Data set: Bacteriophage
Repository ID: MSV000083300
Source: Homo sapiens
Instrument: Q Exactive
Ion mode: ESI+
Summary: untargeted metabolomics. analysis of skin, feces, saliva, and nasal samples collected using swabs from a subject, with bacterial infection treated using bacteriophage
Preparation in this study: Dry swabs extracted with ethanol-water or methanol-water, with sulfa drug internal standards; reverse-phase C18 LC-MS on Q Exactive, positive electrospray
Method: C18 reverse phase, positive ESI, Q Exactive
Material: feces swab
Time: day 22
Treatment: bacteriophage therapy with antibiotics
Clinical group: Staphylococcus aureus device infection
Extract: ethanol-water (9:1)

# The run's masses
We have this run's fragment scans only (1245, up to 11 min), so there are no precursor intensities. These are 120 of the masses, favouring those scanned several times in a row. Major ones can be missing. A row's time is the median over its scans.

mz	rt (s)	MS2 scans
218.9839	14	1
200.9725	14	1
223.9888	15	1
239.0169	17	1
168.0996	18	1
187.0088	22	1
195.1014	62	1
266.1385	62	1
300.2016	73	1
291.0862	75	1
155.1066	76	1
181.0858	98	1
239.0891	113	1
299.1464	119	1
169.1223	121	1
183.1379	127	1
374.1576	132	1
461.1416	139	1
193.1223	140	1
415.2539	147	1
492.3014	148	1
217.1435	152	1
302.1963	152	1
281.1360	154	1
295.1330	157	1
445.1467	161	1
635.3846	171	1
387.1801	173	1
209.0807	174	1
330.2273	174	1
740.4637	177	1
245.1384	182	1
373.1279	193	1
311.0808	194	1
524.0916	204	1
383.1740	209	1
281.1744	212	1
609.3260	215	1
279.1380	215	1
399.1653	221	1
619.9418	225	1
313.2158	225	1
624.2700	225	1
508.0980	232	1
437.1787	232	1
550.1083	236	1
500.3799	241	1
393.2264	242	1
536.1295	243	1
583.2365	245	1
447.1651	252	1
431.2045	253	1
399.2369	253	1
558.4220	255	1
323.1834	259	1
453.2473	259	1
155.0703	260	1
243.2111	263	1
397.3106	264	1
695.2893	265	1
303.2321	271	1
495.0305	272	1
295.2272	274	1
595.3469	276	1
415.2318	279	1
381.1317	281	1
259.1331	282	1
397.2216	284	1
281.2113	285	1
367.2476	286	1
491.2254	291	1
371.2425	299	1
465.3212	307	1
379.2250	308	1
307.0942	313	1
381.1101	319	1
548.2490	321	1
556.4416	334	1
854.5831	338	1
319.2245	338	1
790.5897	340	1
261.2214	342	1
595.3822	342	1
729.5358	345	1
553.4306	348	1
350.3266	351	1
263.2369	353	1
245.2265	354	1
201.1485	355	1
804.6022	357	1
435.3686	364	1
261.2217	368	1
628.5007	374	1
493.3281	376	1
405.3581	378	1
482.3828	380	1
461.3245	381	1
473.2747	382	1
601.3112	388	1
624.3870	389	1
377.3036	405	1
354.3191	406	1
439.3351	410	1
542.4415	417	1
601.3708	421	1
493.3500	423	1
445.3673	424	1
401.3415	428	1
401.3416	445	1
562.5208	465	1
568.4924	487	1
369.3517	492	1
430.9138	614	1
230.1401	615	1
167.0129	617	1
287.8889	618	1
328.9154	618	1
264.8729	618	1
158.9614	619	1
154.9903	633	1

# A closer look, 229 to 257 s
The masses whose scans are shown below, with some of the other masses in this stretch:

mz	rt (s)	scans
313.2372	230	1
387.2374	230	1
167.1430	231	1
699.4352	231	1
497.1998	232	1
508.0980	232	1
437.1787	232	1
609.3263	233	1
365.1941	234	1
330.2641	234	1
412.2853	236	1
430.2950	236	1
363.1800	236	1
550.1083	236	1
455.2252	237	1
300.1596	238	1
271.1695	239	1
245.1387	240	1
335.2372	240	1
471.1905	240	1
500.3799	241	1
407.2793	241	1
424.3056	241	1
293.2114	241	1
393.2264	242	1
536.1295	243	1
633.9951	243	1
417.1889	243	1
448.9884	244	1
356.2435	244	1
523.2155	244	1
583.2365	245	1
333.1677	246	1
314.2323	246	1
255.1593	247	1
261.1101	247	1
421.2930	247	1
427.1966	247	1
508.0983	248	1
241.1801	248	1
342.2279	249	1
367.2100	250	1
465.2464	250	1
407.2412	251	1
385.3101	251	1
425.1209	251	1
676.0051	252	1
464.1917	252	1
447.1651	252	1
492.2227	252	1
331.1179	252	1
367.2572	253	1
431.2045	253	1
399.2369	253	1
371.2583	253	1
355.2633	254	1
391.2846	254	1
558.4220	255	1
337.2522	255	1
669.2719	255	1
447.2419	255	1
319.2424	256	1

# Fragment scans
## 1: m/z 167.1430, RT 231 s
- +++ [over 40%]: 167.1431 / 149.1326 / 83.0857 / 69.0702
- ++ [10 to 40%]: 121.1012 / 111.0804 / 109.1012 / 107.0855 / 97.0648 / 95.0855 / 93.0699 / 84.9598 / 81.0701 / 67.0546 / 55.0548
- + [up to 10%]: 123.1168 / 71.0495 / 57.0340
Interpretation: Composition C11H19O+; not identified further. Confidence 1.00.
Peaks:
- 167.1431 = C11H19O+ precursor
- 149.1326 = C11H17+ (H2O lost)
- 123.1168 = C9H15+ (C2H4O lost)
- 121.1012 = C9H13+ (C2H6O lost)
- 111.0804 = C7H11O+ (C4H8 lost)
- 109.1012 = C8H13+ (C3H6O lost)
- 107.0855 = C8H11+ (C3H8O lost)
- 97.0648 = C6H9O+ (C5H10 lost)
- 95.0855 = C7H11+ (C4H8O lost)
- 93.0699 = C7H9+ (C4H10O lost)
- 83.0857 = C6H11+ (C5H8O lost)
- 81.0701 = C6H9+ (C5H10O lost)
- 71.0495 = C4H7O+ (C7H12 lost)
- 69.0702 = C5H9+ (C6H10O lost)
- 67.0546 = C5H7+ (C6H12O lost)
- 57.0340 = C3H5O+ (C8H14 lost)
- 55.0548 = C4H7+ (C7H12O lost)

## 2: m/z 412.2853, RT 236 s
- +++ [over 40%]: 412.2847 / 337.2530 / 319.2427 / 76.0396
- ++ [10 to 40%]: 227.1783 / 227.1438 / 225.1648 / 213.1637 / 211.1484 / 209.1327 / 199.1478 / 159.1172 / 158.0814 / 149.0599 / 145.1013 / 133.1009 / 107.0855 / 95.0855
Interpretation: C26H38NO3+; most likely C26H41NO5 as [M+H-2H2O]+. No structure assigned. Confidence 0.90.
Peaks:
- 412.2847 = C26H38NO3+ precursor
- 337.2530 = C24H33O+ (C2H5NO2 lost)
- 319.2427 = C24H31+ (C2H7NO3 lost)
- 227.1438 = C16H19O+ (C10H19NO2 lost)
- 225.1648 = C17H21+ (C9H17NO3 lost)
- 213.1637 = C16H21+ (C10H17NO3 lost)
- 211.1484 = C16H19+
- 209.1327 = C16H17+
- 199.1478 = C15H19+
- 159.1172 = C12H15+
- 158.0814 = C7H12NO3+
- 149.0599 = C9H9O2+
- 145.1013 = C11H13+
- 133.1009 = C10H13+
- 107.0855 = C8H11+
- 95.0855 = C7H11+
- 76.0396 = C2H6NO2+

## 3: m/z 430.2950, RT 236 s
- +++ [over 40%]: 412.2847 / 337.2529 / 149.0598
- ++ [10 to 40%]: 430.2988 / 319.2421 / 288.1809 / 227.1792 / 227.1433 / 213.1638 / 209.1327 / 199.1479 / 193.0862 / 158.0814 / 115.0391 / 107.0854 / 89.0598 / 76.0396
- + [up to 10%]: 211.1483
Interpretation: Appears at about the same time as scan 2, and together they fit one molecule, C26H41NO5, as [M+H-2H2O]+ there and [M+H-H2O]+ here. So this ion is probably C26H40NO4+.
Peaks:
- 430.2988 = C26H40NO4+ precursor
- 412.2847 = C26H38NO3+ (H2O lost)
- 337.2529 = C24H33O+ (C2H7NO3 lost)
- 319.2421 = C24H31+
- 227.1792 = C17H23+
- 227.1433 = C16H19O+
- 213.1638 = C16H21+
- 211.1483 = C16H19+
- 209.1327 = C16H17+
- 199.1479 = C15H19+
- 193.0862 = C11H13O3+
- 158.0814 = C7H12NO3+
- 149.0598 = C9H9O2+
- 115.0391 = C5H7O3+
- 107.0854 = C8H11+
- 76.0396 = C2H6NO2+

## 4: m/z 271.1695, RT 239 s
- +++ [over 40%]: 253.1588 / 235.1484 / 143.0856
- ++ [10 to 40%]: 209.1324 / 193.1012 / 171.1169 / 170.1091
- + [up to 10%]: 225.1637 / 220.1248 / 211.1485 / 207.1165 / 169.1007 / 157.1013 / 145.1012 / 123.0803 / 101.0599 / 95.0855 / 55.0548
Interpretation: Composition C18H23O2+; not identified further. Confidence 0.99.
Peaks:
- 253.1588 = C18H21O+ (H2O lost)
- 235.1484 = C18H19+ (2 H2O lost)
- 225.1637 = C17H21+ (CH2O2 lost)
- 211.1485 = C16H19+ (C2H4O2 lost)
- 209.1324 = C16H17+ (C2H6O2 lost)
- 207.1165 = C16H15+
- 193.1012 = C15H13+
- 171.1169 = C13H15+ (C5H8O2 lost)
- 170.1091 = C13H14+•
- 169.1007 = C13H13+ (C5H10O2 lost)
- 157.1013 = C12H13+ (C6H10O2 lost)
- 145.1012 = C11H13+ (C7H10O2 lost)
- 143.0856 = C11H11+ (C7H12O2 lost)
- 123.0803 = C8H11O+ (C10H12O lost)
- 101.0599 = C5H9O2+ (C13H14 lost)
- 95.0855 = C7H11+ (C11H12O2 lost)
- 55.0548 = C4H7+

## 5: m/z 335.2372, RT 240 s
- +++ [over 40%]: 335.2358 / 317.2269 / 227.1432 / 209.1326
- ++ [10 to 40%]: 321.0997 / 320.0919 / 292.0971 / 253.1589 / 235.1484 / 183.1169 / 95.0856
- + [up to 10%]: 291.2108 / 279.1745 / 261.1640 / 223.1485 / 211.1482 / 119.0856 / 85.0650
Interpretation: Best ion formula, uncertain: C24H31O+. Confidence 0.85.
Peaks:
- 335.2358 = C24H31O+ precursor
- 317.2269 = C24H29+ (H2O lost)
- 291.2108 = C22H27+ (C2H4O lost)
- 279.1745 = C20H23O+ (C4H8 lost)
- 261.1640 = C20H21+ (C4H10O lost)
- 253.1589 = C18H21O+ (C6H10 lost)
- 235.1484 = C18H19+ (C6H12O lost)
- 227.1432 = C16H19O+ (C8H12 lost)
- 223.1485 = C17H19+ (C7H12O lost)
- 211.1482 = C16H19+ (C8H12O lost)
- 209.1326 = C16H17+ (C8H14O lost)
- 183.1169 = C14H15+ (C10H16O lost)
- 119.0856 = C9H11+
- 95.0856 = C7H11+
- 85.0650 = C5H9O+

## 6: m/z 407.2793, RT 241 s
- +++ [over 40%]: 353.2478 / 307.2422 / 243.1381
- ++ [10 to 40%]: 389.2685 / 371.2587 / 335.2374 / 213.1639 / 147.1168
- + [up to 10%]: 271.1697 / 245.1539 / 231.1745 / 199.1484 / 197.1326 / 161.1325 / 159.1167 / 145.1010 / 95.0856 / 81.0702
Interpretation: 3-alpha-7-beta-12-keto, C24H38O5, [M+H]+, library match (level 2). SMILES CC(CCC(=O)O)C1CCC2C3C(O)CC4CC(O)CCC4(C)C3CC(=O)C12C Regioisomers cannot be ruled out by MS2.
Peaks:
- 389.2685 = C24H37O4+ (H2O lost)
- 371.2587 = C24H35O3+ (2 H2O lost)
- 353.2478 = C24H33O2+ (3 H2O lost)
- 335.2374 = C24H31O+
- 307.2422 = C23H31+
- 245.1539 = C16H21O2+ (C8H18O3 lost)
- 231.1745 = C16H23O+ (C8H16O4 lost)
- 213.1639 = C16H21+ (C8H18O5 lost)
- 199.1484 = C15H19+
- 197.1326 = C15H17+
- 161.1325 = C12H17+
- 159.1167 = C12H15+
- 147.1168 = C11H15+
- 145.1010 = C11H13+
- 95.0856 = C7H11+
- 81.0702 = C6H9+

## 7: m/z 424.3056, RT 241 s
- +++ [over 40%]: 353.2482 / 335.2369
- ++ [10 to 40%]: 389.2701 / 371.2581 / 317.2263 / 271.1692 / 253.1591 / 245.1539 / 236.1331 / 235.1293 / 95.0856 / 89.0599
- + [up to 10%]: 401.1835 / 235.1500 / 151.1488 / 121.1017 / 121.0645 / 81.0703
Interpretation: Appears at about the same time as scan 6, and the two masses fit one molecule, C24H38O5, as [M+H]+ there and [M+NH4]+ here. The ion is then C24H42NO5+.
Possible structures for C24H38O5 [M+NH4]+ (probability):
- 7-Ketodeoxycholic acid, CC(CCC(=O)O)C1CCC2C3C(=O)CC4CC(O)CCC4(C)C3CC(O)C12C (0.36)
- 3-alpha-7-beta-12-keto, CC(CCC(=O)O)C1CCC2C3C(O)CC4CC(O)CCC4(C)C3CC(=O)C12C (0.20)
- 3beta,7alpha,12alpha-Trihydroxychol-5-en-24-oic Acid, CC(CCC(=O)O)C1CCC2C3C(O)C=C4CC(O)CCC4(C)C3CC(O)C12C (0.07)
- 3-Dehydrocholic acid, CC(CCC(=O)O)C1CCC2C3C(O)CC4CC(=O)CCC4(C)C3CC(O)C12C (0.04)
- other (0.33)
Peaks:
- 389.2701 = C24H37O4+ (H2O + NH3 lost)
- 371.2581 = C24H35O3+ (2 H2O + NH3 lost)
- 353.2482 = C24H33O2+
- 335.2369 = C24H31O+
- 151.1488 = C11H19+
- 121.1017 = C9H13+
- 121.0645 = C8H9O+
- 95.0856 = C7H11+
- 81.0703 = C6H9+

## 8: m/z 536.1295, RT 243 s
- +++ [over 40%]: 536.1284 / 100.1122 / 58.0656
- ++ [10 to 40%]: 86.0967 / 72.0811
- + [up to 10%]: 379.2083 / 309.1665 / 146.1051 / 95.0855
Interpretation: Low-mass fragments fit 100.1122 C6H14N+, 86.0967 C5H12N+, 72.0811 C4H10N+, 58.0656 C3H8N+.

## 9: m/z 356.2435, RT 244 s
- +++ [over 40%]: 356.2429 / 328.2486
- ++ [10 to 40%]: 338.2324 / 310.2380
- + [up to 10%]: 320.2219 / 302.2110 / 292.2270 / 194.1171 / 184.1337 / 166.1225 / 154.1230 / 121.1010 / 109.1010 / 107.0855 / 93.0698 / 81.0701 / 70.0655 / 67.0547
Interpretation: Composition C19H34NO5+; not identified further. Confidence 0.98.
Peaks:
- 356.2429 = C19H34NO5+ precursor
- 338.2324 = C19H32NO4+ (H2O lost)
- 328.2486 = C18H34NO4+ (CO lost)
- 320.2219 = C19H30NO3+ (2 H2O lost)
- 310.2380 = C18H32NO3+ (CH2O2 lost)
- 302.2110 = C19H28NO2+ (3 H2O lost)
- 292.2270 = C18H30NO2+ (CH2O2 + H2O lost)
- 194.1171 = C11H16NO2+ (C8H18O3 lost)
- 184.1337 = C10H18NO2+ (C9H16O3 lost)
- 166.1225 = C10H16NO+ (C9H18O4 lost)
- 154.1230 = C9H16NO+
- 121.1010 = C9H13+
- 109.1010 = C8H13+
- 107.0855 = C8H11+
- 93.0698 = C7H9+
- 81.0701 = C6H9+
- 70.0655 = C4H8N+
- 67.0547 = C5H7+

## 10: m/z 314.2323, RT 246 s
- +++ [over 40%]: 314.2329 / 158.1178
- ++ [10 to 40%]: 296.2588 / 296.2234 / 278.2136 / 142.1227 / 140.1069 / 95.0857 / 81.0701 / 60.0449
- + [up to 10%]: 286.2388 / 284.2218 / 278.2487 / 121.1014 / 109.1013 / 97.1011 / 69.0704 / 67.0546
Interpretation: Composition C17H32NO4+; not identified further. Confidence 0.97.
Peaks:
- 314.2329 = C17H32NO4+ precursor
- 286.2388 = C16H32NO3+ (CO lost)
- 284.2218 = C16H30NO3+ (CH2O lost)
- 158.1178 = C8H16NO2+ (C9H16O2 lost)
- 142.1227 = C8H16NO+ (C9H16O3 lost)
- 140.1069 = C8H14NO+ (C9H18O3 lost)
- 121.1014 = C9H13+ (C8H19NO4 lost)
- 109.1013 = C8H13+
- 97.1011 = C7H13+
- 95.0857 = C7H11+
- 81.0701 = C6H9+
- 69.0704 = C5H9+
- 67.0546 = C5H7+
- 60.0449 = C2H6NO+

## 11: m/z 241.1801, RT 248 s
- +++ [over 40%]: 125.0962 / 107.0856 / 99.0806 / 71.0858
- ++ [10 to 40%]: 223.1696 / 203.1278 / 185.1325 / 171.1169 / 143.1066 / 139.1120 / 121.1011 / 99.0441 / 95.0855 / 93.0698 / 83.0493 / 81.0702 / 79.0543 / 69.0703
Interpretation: C14H25O3+; most likely C14H24O3 as [M+H]+. No structure assigned. Confidence 0.77.
Peaks:
- 223.1696 = C14H23O2+ (H2O lost)
- 171.1169 = C13H15+
- 143.1066 = C8H15O2+ (C6H10O lost)
- 139.1120 = C9H15O+ (C5H10O2 lost)
- 125.0962 = C8H13O+ (C6H12O2 lost)
- 121.1011 = C9H13+ (C5H12O3 lost)
- 107.0856 = C8H11+ (C6H14O3 lost)
- 99.0806 = C6H11O+ (C8H14O2 lost)
- 99.0441 = C5H7O2+ (C9H18O lost)
- 95.0855 = C7H11+ (C7H14O3 lost)
- 93.0698 = C7H9+ (C7H16O3 lost)
- 83.0493 = C5H7O+ (C9H18O2 lost)
- 81.0702 = C6H9+ (C8H16O3 lost)
- 79.0543 = C6H7+ (C8H18O3 lost)
- 71.0858 = C5H11+ (C9H14O3 lost)
- 69.0703 = C5H9+ (C9H16O3 lost)

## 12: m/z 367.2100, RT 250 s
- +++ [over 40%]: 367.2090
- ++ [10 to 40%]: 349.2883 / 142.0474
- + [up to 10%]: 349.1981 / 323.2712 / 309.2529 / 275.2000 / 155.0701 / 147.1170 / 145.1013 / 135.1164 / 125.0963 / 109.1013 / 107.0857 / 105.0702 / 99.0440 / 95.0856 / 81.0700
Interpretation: Best ion formula, uncertain: C18H32NaO6+. A better scan would help confirm this. Confidence 0.85.
Peaks:
- 367.2090 = C18H32NaO6+ precursor
- 349.1981 = C18H30NaO5+ (H2O lost)
- 275.2000 = C18H27O2+
- 155.0701 = C8H11O3+
- 147.1170 = C11H15+
- 145.1013 = C11H13+
- 135.1164 = C10H15+
- 125.0963 = C8H13O+
- 109.1013 = C8H13+
- 107.0857 = C8H11+
- 105.0702 = C8H9+
- 99.0440 = C5H7O2+
- 95.0856 = C7H11+
- 81.0700 = C6H9+

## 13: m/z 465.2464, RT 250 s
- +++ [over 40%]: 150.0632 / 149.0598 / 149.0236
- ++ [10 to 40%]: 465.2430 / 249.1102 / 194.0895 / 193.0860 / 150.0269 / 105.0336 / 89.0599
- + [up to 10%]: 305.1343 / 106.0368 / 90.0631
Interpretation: C23H38NaO8+; most likely C23H38O8 as [M+Na]+. No structure assigned. A better scan would help confirm this. Confidence 0.78.
Peaks:
- 465.2430 = C23H38NaO8+ precursor
- 249.1102 = C12H18NaO4+
- 193.0860 = C11H13O3+
- 149.0598 = C9H9O2+
- 149.0236 = C8H5O3+
- 105.0336 = C7H5O+
- 89.0599 = C4H9O2+

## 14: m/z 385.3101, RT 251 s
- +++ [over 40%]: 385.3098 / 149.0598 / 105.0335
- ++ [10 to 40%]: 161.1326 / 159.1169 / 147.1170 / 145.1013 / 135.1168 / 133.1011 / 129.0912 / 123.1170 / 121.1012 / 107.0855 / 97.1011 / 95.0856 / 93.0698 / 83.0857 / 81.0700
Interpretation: Composition C26H41O2+; not identified further. Confidence 0.99.
Peaks:
- 385.3098 = C26H41O2+ precursor
- 161.1326 = C12H17+
- 159.1169 = C12H15+
- 149.0598 = C9H9O2+
- 147.1170 = C11H15+
- 145.1013 = C11H13+
- 135.1168 = C10H15+
- 133.1011 = C10H13+
- 129.0912 = C7H13O2+
- 123.1170 = C9H15+
- 121.1012 = C9H13+
- 107.0855 = C8H11+
- 105.0335 = C7H5O+
- 97.1011 = C7H13+
- 95.0856 = C7H11+
- 93.0698 = C7H9+
- 83.0857 = C6H11+
- 81.0700 = C6H9+

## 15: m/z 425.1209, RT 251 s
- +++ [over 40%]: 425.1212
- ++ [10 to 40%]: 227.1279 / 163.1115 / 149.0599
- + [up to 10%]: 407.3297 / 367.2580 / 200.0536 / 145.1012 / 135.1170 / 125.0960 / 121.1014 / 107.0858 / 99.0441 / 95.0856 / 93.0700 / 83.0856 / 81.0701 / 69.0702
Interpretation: Best ion formula, uncertain: C21H22NaO8+. A better scan would help confirm this. Confidence 0.77.
Peaks:
- 425.1212 = C21H22NaO8+ precursor
- 163.1115 = C11H15O+
- 149.0599 = C9H9O2+
- 145.1012 = C11H13+
- 135.1170 = C10H15+
- 125.0960 = C8H13O+
- 121.1014 = C9H13+
- 107.0858 = C8H11+
- 99.0441 = C5H7O2+
- 95.0856 = C7H11+
- 93.0700 = C7H9+
- 83.0856 = C6H11+
- 81.0701 = C6H9+
- 69.0702 = C5H9+

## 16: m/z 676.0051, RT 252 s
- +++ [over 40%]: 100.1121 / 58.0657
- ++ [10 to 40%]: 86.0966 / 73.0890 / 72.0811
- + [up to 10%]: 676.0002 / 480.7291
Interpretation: Low-mass fragments fit 100.1121 C6H14N+, 86.0966 C5H12N+, 72.0811 C4H10N+, 58.0657 C3H8N+.

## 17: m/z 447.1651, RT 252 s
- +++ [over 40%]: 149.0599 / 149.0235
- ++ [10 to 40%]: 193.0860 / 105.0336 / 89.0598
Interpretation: Best ion formula, uncertain: C23H27O9+. Confidence 0.90. Class: Benzene and substituted derivatives.
Peaks:
- 193.0860 = C11H13O3+
- 149.0599 = C9H9O2+
- 149.0235 = C8H5O3+
- 105.0336 = C7H5O+
- 89.0598 = C4H9O2+

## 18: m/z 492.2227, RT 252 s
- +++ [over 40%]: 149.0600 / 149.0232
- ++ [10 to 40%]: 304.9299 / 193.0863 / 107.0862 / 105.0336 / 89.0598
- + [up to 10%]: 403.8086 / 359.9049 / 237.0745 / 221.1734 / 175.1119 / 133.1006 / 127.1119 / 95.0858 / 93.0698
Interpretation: C25H34NO9+; most likely C25H30O9 as [M+NH4]+. No structure assigned. Confidence 0.78.
Peaks:
- 193.0863 = C11H13O3+
- 175.1119 = C12H15O+
- 149.0600 = C9H9O2+
- 149.0232 = C8H5O3+
- 133.1006 = C10H13+
- 127.1119 = C8H15O+
- 107.0862 = C8H11+
- 105.0336 = C7H5O+
- 95.0858 = C7H11+
- 93.0698 = C7H9+
- 89.0598 = C4H9O2+

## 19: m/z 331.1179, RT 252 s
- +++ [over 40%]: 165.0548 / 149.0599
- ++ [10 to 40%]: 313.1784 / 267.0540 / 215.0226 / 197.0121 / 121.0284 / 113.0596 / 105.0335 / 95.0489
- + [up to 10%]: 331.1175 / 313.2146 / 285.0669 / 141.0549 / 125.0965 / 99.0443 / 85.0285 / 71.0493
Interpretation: Best ion formula, uncertain: C18H19O6+. Confidence 0.82.
Possible structures for C18H18O6 [M+H]+ (probability):
- O=C(OCCOCCOC(=O)c1ccc(O)cc1)c1ccccc1 (in silico) (0.09)
- O=C(OCCOCCOC(=O)c1ccccc1O)c1ccccc1 (in silico) (0.08)
- other (0.83)
Peaks:
- 331.1175 = C18H19O6+ precursor
- 165.0548 = C9H9O3+ (C9H10O3 lost)
- 149.0599 = C9H9O2+ (C9H10O4 lost)
- 141.0549 = C7H9O3+ (C11H10O3 lost)
- 125.0965 = C8H13O+
- 121.0284 = C7H5O2+
- 113.0596 = C6H9O2+
- 105.0335 = C7H5O+
- 99.0443 = C5H7O2+
- 95.0489 = C6H7O+
- 85.0285 = C4H5O2+
- 71.0493 = C4H7O+

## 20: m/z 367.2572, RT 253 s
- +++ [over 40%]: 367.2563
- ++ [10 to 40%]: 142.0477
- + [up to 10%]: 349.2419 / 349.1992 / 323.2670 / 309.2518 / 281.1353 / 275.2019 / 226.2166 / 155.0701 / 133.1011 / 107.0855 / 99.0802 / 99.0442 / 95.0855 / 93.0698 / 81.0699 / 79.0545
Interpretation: Tentatively CCCCCCCCCCCC(=O)NCCN(CCO)CC(=O)O or a related isomer (C18H36N2O4, [M+Na]+). Confidence 0.56.
Peaks:
- 367.2563 = C18H36N2NaO4+ precursor
- 323.2670 = C17H36N2NaO2+ (CO2 lost)
- 309.2518 = C16H34N2NaO2+ (C2H2O2 lost)
- 226.2166 = C14H28NO+ (C4H8NNaO3 lost)
- 155.0701 = C8H11O3+
- 142.0477 = C4H9NNaO3+
- 133.1011 = C10H13+
- 107.0855 = C8H11+
- 99.0802 = C6H11O+
- 99.0442 = C5H7O2+
- 95.0855 = C7H11+
- 93.0698 = C7H9+
- 81.0699 = C6H9+
- 79.0545 = C6H7+

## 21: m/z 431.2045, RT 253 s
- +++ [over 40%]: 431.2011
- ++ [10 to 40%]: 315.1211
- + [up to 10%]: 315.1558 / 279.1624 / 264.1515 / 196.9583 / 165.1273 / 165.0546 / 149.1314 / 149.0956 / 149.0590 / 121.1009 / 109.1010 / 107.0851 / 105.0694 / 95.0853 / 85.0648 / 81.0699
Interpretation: Low-mass fragments fit 165.1273 C11H17O+, 121.1009 C9H13+, 109.1010 C8H13+, 107.0851 C8H11+, 105.0694 C8H9+, 95.0853 C7H11+, 85.0648 C5H9O+, 81.0699 C6H9+.

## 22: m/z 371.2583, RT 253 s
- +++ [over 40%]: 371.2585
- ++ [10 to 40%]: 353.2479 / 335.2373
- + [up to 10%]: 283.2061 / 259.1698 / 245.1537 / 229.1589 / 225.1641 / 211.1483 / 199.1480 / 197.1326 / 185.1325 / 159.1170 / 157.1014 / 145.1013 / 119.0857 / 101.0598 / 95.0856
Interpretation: Composition C24H35O3+; not identified further. Confidence 1.00.
Peaks:
- 371.2585 = C24H35O3+ precursor
- 353.2479 = C24H33O2+ (H2O lost)
- 335.2373 = C24H31O+ (2 H2O lost)
- 283.2061 = C20H27O+ (C4H8O2 lost)
- 259.1698 = C17H23O2+ (C7H12O lost)
- 245.1537 = C16H21O2+ (C8H14O lost)
- 229.1589 = C16H21O+ (C8H14O2 lost)
- 225.1641 = C17H21+ (C7H14O3 lost)
- 211.1483 = C16H19+ (C8H16O3 lost)
- 199.1480 = C15H19+ (C9H16O3 lost)
- 197.1326 = C15H17+ (C9H18O3 lost)
- 185.1325 = C14H17+ (C10H18O3 lost)
- 159.1170 = C12H15+
- 157.1014 = C12H13+
- 145.1013 = C11H13+
- 119.0857 = C9H11+
- 101.0598 = C5H9O2+
- 95.0856 = C7H11+

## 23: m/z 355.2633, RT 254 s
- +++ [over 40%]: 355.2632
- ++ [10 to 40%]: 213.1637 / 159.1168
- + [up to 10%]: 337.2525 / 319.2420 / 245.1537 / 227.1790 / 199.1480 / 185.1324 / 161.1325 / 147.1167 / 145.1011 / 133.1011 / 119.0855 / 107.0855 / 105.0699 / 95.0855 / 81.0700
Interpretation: Composition C24H35O2+; not identified further. Confidence 1.00.
Peaks:
- 355.2632 = C24H35O2+ precursor
- 337.2525 = C24H33O+ (H2O lost)
- 319.2420 = C24H31+ (2 H2O lost)
- 245.1537 = C16H21O2+ (C8H14 lost)
- 227.1790 = C17H23+ (C7H12O2 lost)
- 213.1637 = C16H21+ (C8H14O2 lost)
- 199.1480 = C15H19+ (C9H16O2 lost)
- 185.1324 = C14H17+ (C10H18O2 lost)
- 161.1325 = C12H17+ (C12H18O2 lost)
- 159.1168 = C12H15+ (C12H20O2 lost)
- 147.1167 = C11H15+
- 145.1011 = C11H13+
- 133.1011 = C10H13+
- 119.0855 = C9H11+
- 107.0855 = C8H11+
- 105.0699 = C8H9+
- 95.0855 = C7H11+
- 81.0700 = C6H9+

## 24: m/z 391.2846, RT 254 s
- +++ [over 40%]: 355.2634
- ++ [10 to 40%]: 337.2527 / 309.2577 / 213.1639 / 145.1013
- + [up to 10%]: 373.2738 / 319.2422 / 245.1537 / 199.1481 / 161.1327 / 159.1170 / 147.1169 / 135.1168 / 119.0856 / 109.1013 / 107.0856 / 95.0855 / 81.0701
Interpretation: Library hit: cholic acid; C24H40O5; [M+H-H2O]+; CC(CCC(=O)O)C1CCC2C3C(O)CC4CC(O)CCC4(C)C3CC(O)C12C.
Peaks:
- 373.2738 = C24H37O3+ (H2O lost)
- 355.2634 = C24H35O2+ (2 H2O lost)
- 337.2527 = C24H33O+ (3 H2O lost)
- 319.2422 = C24H31+
- 309.2577 = C23H33+
- 245.1537 = C16H21O2+ (C8H18O2 lost)
- 213.1639 = C16H21+ (C8H18O4 lost)
- 199.1481 = C15H19+ (C9H20O4 lost)
- 161.1327 = C12H17+
- 159.1170 = C12H15+
- 147.1169 = C11H15+
- 145.1013 = C11H13+
- 135.1168 = C10H15+
- 119.0856 = C9H11+
- 109.1013 = C8H13+
- 107.0856 = C8H11+
- 95.0855 = C7H11+
- 81.0701 = C6H9+

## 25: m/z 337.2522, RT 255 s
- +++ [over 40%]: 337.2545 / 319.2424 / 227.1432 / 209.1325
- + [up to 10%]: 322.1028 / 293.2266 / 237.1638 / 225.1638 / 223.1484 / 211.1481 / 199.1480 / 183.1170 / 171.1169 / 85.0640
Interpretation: Best ion formula, uncertain: C24H33O+. Confidence 0.84.
Peaks:
- 337.2545 = C24H33O+ precursor
- 319.2424 = C24H31+ (H2O lost)
- 293.2266 = C22H29+ (C2H4O lost)
- 237.1638 = C18H21+ (C6H12O lost)
- 227.1432 = C16H19O+ (C8H14 lost)
- 225.1638 = C17H21+ (C7H12O lost)
- 223.1484 = C17H19+ (C7H14O lost)
- 211.1481 = C16H19+ (C8H14O lost)
- 209.1325 = C16H17+ (C8H16O lost)
- 199.1480 = C15H19+ (C9H14O lost)
- 183.1170 = C14H15+ (C10H18O lost)
- 171.1169 = C13H15+ (C11H18O lost)
- 85.0640 = C5H9O+

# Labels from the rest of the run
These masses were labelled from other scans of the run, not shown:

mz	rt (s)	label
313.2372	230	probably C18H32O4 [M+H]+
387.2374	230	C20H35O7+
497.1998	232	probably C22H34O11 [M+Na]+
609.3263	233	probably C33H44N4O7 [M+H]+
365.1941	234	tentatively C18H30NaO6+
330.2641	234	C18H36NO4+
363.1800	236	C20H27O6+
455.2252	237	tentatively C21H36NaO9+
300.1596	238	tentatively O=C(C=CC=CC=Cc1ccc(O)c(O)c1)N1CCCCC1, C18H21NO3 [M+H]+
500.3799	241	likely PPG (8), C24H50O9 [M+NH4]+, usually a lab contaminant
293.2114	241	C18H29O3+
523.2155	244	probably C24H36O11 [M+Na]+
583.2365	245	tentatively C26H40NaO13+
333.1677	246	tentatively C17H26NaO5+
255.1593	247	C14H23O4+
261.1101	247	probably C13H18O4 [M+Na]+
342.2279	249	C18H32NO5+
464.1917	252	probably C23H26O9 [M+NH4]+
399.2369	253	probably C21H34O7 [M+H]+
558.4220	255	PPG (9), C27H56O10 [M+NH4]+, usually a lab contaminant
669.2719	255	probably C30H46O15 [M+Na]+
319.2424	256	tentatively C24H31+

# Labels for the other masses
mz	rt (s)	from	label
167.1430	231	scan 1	C11H19O+
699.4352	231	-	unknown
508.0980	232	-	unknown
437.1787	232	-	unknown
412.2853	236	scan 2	probably C26H41NO5 [M+H-2H2O]+
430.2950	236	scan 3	C26H40NO4+
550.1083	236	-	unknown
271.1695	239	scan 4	C18H23O2+
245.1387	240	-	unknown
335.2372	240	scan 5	tentatively C24H31O+
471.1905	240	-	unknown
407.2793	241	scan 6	putatively 3-alpha-7-beta-12-keto, C24H38O5 [M+H]+
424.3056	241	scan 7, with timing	probably [M+NH4]+ of the molecule that gives 407.2793 (putatively 3-alpha-7-beta-12-keto)
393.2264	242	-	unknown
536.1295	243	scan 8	unknown
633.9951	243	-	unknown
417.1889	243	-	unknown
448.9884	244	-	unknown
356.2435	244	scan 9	C19H34NO5+
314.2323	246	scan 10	C17H32NO4+
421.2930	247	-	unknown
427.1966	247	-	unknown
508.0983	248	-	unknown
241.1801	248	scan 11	probably C14H24O3 [M+H]+
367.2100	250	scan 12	tentatively C18H32NaO6+
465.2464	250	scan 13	probably C23H38O8 [M+Na]+
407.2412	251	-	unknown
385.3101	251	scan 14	C26H41O2+
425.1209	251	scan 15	tentatively C21H22NaO8+
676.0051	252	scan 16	unknown
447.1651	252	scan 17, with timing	probably [M+H]+ of the molecule that gives 464.1917 (C23H26O9)
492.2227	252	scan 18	probably C25H30O9 [M+NH4]+
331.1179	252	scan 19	tentatively C18H19O6+
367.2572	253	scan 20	tentatively CCCCCCCCCCCC(=O)NCCN(CCO)CC(=O)O or an isomer, C18H36N2O4 [M+Na]+, usually a lab contaminant
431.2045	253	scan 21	unknown
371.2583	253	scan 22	C24H35O3+
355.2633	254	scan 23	C24H35O2+
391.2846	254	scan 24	putatively cholic acid, C24H40O5 [M+H-H2O]+
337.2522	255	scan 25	tentatively C24H33O+
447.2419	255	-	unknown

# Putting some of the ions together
- At 241 s, 2 masses probably come from one molecule, putatively 3-alpha-7-beta-12-keto (C24H38O5): 407.2793 [M+H]+ and 424.3056 [M+NH4]+.
- At 252 s, 2 masses probably come from one molecule, C23H26O9: 464.1917 [M+NH4]+ and 447.1651 [M+H]+.